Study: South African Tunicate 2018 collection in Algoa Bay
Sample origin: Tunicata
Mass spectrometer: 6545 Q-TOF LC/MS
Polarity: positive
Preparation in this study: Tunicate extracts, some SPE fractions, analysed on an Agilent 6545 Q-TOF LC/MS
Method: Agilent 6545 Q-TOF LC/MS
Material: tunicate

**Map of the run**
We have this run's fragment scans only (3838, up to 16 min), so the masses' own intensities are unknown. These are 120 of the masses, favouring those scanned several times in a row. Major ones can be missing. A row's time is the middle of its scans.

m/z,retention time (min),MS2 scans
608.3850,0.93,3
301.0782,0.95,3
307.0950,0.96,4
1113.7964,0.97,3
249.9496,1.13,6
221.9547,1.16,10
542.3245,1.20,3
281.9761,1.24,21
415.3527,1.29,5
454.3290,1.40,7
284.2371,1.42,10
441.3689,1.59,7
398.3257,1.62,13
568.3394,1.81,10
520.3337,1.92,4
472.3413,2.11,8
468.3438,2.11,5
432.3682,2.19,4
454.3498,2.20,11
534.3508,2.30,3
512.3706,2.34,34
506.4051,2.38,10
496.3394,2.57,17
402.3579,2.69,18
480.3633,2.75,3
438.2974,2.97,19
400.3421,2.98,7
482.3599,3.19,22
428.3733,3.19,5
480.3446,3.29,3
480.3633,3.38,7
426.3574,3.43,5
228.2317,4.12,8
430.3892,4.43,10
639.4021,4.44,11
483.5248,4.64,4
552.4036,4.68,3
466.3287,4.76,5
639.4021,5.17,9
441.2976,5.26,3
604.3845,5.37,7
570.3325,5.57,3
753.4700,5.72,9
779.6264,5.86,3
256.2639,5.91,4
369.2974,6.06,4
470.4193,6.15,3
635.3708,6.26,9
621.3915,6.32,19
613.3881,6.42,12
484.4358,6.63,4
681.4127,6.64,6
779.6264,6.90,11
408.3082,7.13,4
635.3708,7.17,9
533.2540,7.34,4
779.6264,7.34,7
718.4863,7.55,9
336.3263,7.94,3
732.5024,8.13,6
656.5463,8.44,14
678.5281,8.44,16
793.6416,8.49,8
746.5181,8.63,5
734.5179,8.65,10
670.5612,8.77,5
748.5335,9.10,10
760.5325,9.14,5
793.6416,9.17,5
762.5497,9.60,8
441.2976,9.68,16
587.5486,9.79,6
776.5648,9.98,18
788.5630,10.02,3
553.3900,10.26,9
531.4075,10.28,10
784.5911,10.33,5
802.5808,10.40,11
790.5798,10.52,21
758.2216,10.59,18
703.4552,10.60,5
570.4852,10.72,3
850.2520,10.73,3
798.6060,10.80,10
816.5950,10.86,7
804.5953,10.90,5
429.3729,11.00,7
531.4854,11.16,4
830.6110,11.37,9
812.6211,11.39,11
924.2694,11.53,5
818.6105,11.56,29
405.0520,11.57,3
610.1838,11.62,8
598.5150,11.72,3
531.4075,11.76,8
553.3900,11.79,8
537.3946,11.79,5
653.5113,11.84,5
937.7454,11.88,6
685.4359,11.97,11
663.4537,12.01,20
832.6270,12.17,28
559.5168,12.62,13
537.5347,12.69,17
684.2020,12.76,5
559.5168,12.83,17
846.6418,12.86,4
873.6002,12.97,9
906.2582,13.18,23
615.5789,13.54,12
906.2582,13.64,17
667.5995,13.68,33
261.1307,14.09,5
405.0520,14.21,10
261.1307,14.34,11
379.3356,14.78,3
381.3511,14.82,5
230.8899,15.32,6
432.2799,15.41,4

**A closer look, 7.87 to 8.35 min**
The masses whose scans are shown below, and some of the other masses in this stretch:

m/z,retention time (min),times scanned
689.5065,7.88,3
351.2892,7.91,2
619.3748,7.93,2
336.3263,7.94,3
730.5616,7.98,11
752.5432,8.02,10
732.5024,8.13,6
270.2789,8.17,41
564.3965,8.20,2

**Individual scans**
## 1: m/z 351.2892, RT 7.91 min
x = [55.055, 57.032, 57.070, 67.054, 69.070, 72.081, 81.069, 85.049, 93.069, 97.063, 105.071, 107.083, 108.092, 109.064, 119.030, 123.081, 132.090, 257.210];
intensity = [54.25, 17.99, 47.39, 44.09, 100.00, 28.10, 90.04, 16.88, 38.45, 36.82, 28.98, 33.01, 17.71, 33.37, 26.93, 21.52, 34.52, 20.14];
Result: Assigned product ions: 81.069 C6H9+, 69.070 C5H9+. Ion formula C22H39O3+; adduct and structure open. Confidence 0.98.

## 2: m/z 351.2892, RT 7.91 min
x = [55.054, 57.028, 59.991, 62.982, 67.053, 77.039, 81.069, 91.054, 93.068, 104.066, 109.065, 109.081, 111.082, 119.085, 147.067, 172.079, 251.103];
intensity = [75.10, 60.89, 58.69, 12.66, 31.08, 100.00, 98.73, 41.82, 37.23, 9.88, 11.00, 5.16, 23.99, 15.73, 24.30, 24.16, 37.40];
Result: Assigned ions: 81.069 C6H9+, 77.039 C6H5+, 55.054 C4H7+. Ion formula probably C22H39O3+. Confidence 0.81.

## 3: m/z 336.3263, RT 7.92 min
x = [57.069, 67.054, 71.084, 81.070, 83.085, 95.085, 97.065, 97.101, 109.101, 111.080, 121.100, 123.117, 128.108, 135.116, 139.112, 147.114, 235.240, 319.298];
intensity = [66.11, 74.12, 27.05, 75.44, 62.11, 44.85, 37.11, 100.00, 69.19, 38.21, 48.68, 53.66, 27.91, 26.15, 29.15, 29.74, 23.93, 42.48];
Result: Assigned ions: 109.101 C8H13+, 97.101 C7H13+, 81.070 C6H9+, 67.054 C5H7+. Ion formula C22H42NO+; adduct and structure open. Confidence 0.97.

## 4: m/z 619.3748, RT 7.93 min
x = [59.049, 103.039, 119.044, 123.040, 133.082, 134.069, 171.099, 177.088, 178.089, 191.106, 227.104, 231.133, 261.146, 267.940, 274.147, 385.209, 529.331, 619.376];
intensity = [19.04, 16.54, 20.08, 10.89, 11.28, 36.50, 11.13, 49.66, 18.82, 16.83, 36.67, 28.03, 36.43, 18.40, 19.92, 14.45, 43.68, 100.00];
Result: Ion formula probably C40H52NaO4+. Another ion of the same compound would help confirm this. Confidence 0.73.

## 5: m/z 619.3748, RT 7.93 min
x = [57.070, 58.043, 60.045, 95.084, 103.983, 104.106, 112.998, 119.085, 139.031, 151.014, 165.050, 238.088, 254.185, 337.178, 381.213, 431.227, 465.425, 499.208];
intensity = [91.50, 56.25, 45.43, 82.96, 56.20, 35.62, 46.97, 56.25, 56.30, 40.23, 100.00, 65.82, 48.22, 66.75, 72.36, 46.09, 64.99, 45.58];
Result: Ion formula C40H52NaO4+; adduct and structure open. Another ion of the same compound would help confirm this. Much of the strong signal is not assigned to this ion.

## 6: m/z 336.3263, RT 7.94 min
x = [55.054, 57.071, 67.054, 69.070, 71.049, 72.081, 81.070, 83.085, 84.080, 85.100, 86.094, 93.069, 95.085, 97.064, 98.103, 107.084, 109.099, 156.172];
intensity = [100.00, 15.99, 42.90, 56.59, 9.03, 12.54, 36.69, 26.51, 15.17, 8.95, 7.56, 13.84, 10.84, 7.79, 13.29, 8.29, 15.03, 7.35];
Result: Peaks explained: 69.070 C5H9+, 67.054 C5H7+, 55.054 C4H7+. Likely formula C22H41NO ([M+H]+, ion C22H42NO+). Confidence 0.84.

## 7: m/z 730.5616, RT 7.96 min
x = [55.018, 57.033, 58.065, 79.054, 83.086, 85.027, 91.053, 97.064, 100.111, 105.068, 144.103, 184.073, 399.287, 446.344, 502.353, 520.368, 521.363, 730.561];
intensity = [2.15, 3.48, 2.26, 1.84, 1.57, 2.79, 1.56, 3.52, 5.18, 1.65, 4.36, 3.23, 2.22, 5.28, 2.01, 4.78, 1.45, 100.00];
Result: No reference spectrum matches. Formula: undetermined. Low-mass fragments fit 100.111 C6H14N+, 85.027 C4H5O2+, 58.065 C3H8N+, 57.033 C3H5O+, 55.018 C3H3O+.

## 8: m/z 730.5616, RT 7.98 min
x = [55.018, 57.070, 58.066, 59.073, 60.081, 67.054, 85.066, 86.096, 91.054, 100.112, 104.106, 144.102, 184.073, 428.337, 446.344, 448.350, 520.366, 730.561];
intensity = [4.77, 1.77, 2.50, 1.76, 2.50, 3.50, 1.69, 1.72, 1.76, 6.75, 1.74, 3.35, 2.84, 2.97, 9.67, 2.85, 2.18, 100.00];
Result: Assigned ions: 428.337 C24H46NO5+, 144.102 C7H14NO2+, 100.112 C6H14N+, 67.054 C5H7+, 58.066 C3H8N+, 55.018 C3H3O+. Lipid: DGTS 34:5 (C44H75NO7, [M+H]+). Only the total of carbons and double bonds is known.

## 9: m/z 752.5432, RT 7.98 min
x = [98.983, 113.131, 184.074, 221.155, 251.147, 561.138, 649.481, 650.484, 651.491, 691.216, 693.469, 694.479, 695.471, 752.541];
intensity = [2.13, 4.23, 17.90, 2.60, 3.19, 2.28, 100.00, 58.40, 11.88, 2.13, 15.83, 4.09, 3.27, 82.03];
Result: Appears at about the same time as scan 8, and the two masses fit one molecule, C44H75NO7, as [M+H]+ there and [M+Na]+ here. So this ion is probably C44H75NNaO7+.

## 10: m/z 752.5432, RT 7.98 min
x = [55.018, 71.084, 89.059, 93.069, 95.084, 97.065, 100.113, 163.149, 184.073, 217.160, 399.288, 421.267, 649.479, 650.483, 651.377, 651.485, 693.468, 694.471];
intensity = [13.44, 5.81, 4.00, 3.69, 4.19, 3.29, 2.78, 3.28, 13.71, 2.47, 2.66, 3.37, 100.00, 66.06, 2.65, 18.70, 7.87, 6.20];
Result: Comes out with scan 8, and the two masses fit one molecule, C44H75NO7, as [M+H]+ there and [M+Na]+ here. That would make the ion C44H75NNaO7+.

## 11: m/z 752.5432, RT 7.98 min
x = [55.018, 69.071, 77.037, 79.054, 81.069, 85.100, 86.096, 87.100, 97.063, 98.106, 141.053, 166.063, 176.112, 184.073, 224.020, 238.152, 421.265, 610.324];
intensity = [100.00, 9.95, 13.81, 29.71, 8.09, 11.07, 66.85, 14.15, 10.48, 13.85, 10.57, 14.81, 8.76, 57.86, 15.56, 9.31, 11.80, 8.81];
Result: Appears at about the same time as scan 8, and the two masses fit one molecule, C44H75NO7, as [M+H]+ there and [M+Na]+ here. Without that clue: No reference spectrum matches. Formula: undetermined. Low-mass fragments fit 86.096 C5H12N+, 79.054 C6H7+, 69.071 C5H9+, 55.018 C3H3O+.

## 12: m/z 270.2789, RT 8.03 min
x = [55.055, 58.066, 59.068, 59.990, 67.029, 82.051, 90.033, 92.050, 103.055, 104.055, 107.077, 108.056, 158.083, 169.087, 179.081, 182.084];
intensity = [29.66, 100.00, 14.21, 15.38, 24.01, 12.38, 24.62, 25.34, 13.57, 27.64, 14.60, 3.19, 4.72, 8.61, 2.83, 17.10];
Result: Ion formula C17H36NO+; adduct and structure open. A better scan would help confirm this.

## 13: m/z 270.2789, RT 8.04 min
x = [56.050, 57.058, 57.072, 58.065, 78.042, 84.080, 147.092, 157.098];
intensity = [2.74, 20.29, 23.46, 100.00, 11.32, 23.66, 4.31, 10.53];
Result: Assigned ions: 84.080 C5H10N+, 58.065 C3H8N+. Ion formula C17H36NO+; adduct and structure open. Confidence 1.00.

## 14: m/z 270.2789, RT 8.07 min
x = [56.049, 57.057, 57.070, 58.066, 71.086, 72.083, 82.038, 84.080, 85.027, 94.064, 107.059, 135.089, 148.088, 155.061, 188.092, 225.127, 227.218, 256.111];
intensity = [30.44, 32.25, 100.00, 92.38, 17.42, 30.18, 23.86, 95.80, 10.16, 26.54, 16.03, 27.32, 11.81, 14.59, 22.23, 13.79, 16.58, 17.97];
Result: Assigned product ions: 84.080 C5H10N+, 58.066 C3H8N+, 57.070 C4H9+, 56.049 C3H6N+. Ion formula C17H36NO+; adduct and structure open. Confidence 1.00.

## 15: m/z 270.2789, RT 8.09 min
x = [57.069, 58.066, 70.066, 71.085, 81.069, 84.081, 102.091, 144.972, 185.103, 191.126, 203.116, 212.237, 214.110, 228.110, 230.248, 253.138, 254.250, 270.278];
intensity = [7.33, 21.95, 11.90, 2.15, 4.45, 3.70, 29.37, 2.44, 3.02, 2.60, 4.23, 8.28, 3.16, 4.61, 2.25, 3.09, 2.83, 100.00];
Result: Fragment formulas: 212.237 C14H30N+, 102.091 C5H12NO+, 84.081 C5H10N+, 70.066 C4H8N+, 58.066 C3H8N+, 57.069 C4H9+. Ion formula C17H36NO+; adduct and structure open. Confidence 0.96.

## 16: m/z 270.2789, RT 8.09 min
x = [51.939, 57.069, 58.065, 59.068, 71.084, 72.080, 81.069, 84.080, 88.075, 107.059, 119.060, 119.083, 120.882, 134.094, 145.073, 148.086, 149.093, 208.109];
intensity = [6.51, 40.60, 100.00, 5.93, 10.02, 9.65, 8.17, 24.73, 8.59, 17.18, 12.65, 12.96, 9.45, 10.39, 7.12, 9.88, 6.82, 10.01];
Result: Fragment formulas: 84.080 C5H10N+, 72.080 C4H10N+, 58.065 C3H8N+, 57.069 C4H9+. Likely formula C17H35NO ([M+H]+, ion C17H36NO+). Confidence 0.94.
Chance of each structure for C17H35NO [M+H]+: 0.20 4-tridecylmorpholine, CCCCCCCCCCCCCN1CCOCC1 | 0.80 not listed

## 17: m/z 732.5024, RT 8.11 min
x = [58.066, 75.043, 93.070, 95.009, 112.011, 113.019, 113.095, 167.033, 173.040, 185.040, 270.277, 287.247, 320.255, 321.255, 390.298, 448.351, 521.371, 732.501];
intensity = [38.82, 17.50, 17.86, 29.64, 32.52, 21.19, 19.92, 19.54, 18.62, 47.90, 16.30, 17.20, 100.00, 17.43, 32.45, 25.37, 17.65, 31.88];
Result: A weak lead: HexCer 34:4;O3, C40H71NO9, [M+Na]+. Another ion of the same compound would help confirm this. Confidence 0.60.

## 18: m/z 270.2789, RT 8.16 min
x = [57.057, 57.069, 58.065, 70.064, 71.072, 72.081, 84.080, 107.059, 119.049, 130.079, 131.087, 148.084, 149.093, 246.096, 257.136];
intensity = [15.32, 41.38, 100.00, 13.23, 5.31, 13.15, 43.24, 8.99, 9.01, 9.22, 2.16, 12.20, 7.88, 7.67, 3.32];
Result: Fragment formulas: 84.080 C5H10N+, 72.081 C4H10N+, 58.065 C3H8N+, 57.069 C4H9+. Ion formula C17H36NO+; adduct and structure open. Confidence 1.00.

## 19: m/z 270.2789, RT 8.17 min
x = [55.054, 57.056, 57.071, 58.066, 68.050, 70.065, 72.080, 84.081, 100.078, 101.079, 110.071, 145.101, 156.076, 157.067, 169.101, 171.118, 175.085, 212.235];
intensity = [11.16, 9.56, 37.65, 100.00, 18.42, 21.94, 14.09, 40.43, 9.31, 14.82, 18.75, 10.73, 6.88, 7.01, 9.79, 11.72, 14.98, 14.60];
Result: Fragments: 84.081 C5H10N+, 58.066 C3H8N+. Ion formula C17H36NO+; adduct and structure open. Confidence 1.00.

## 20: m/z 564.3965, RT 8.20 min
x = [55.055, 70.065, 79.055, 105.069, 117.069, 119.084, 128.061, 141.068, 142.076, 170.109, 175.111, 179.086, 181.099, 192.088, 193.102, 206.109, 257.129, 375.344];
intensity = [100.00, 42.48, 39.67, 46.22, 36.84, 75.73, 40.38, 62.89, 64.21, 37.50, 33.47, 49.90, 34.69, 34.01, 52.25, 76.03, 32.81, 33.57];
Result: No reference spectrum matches. Formula: undetermined. Low-mass fragments fit 117.069 C9H9+, 105.069 C8H9+, 79.055 C6H7+, 70.065 C4H8N+, 55.055 C4H7+. Possible markers: 70.065 (proline immonium).

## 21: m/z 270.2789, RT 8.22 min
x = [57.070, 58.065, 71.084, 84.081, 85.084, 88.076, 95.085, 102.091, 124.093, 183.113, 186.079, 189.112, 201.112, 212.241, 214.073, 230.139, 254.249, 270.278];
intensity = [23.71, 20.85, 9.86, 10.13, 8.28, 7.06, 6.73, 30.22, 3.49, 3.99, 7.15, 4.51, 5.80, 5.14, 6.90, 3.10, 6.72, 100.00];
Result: Peaks explained: 102.091 C5H12NO+, 84.081 C5H10N+, 58.065 C3H8N+, 57.070 C4H9+. Likely formula C17H35NO ([M+H]+, ion C17H36NO+). Confidence 0.93.
Chance of each structure for C17H35NO [M+H]+: 0.38 4-tridecylmorpholine, CCCCCCCCCCCCCN1CCOCC1 | 0.07 4-(10-methyldodecyl)morpholine, CCC(C)CCCCCCCCCN1CCOCC1 | 0.05 4-(11-methyldodecyl)morpholine, CC(C)CCCCCCCCCCN1CCOCC1 | 0.50 not listed

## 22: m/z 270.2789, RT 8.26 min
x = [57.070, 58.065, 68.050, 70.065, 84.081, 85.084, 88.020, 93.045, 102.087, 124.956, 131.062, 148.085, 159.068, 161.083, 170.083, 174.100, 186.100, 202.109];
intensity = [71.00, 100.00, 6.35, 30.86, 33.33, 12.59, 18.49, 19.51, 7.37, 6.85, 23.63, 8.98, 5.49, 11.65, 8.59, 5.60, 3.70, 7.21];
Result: Assigned ions: 84.081 C5H10N+, 58.065 C3H8N+, 57.070 C4H9+. Ion formula C17H36NO+; adduct and structure open. Confidence 0.97.

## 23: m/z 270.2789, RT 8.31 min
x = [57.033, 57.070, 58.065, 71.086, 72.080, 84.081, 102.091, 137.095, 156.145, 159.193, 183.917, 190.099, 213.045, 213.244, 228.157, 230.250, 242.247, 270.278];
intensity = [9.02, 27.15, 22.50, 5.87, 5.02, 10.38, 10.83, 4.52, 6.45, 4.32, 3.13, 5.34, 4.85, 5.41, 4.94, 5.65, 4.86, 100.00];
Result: Fragments: 102.091 C5H12NO+, 84.081 C5H10N+, 58.065 C3H8N+, 57.070 C4H9+. Likely formula C17H35NO ([M+H]+, ion C17H36NO+). Confidence 0.95.
Chance of each structure for C17H35NO [M+H]+: 0.38 4-tridecylmorpholine, CCCCCCCCCCCCCN1CCOCC1 | 0.62 not listed

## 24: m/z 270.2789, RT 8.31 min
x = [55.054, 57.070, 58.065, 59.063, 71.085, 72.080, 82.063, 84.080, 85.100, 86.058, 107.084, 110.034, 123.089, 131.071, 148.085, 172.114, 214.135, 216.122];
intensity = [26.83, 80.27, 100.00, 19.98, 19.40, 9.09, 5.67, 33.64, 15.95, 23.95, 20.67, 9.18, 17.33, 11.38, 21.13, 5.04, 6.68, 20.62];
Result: Assigned ions: 84.080 C5H10N+, 72.080 C4H10N+, 71.085 C5H11+, 58.065 C3H8N+, 57.070 C4H9+, 55.054 C4H7+. Likely formula C17H35NO ([M+H]+, ion C17H36NO+). Confidence 0.99.
Chance of each structure for C17H35NO [M+H]+: 0.38 4-tridecylmorpholine, CCCCCCCCCCCCCN1CCOCC1 | 0.62 not listed

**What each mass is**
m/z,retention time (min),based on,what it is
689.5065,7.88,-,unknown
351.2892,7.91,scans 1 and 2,C22H39O3+
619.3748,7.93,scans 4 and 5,tentatively C40H52NaO4+
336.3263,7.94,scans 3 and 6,probably C22H41NO [M+H]+
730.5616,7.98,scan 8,"DGTS 34:5, C44H75NO7 [M+H]+"
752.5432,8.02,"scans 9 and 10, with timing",probably [M+Na]+ of the molecule that gives 730.5616 (DGTS 34:5)
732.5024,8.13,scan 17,"tentatively HexCer 34:4;O3, C40H71NO9 [M+Na]+"
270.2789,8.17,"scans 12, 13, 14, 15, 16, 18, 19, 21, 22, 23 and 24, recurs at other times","probably C17H35NO [M+H]+ (perhaps background, or a peak's tail)"
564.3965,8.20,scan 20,unknown

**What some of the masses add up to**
- At 7.98 min, 2 masses probably come from one molecule, DGTS 34:5 (C44H75NO7): 730.5616 [M+H]+ and 752.5432 [M+Na]+.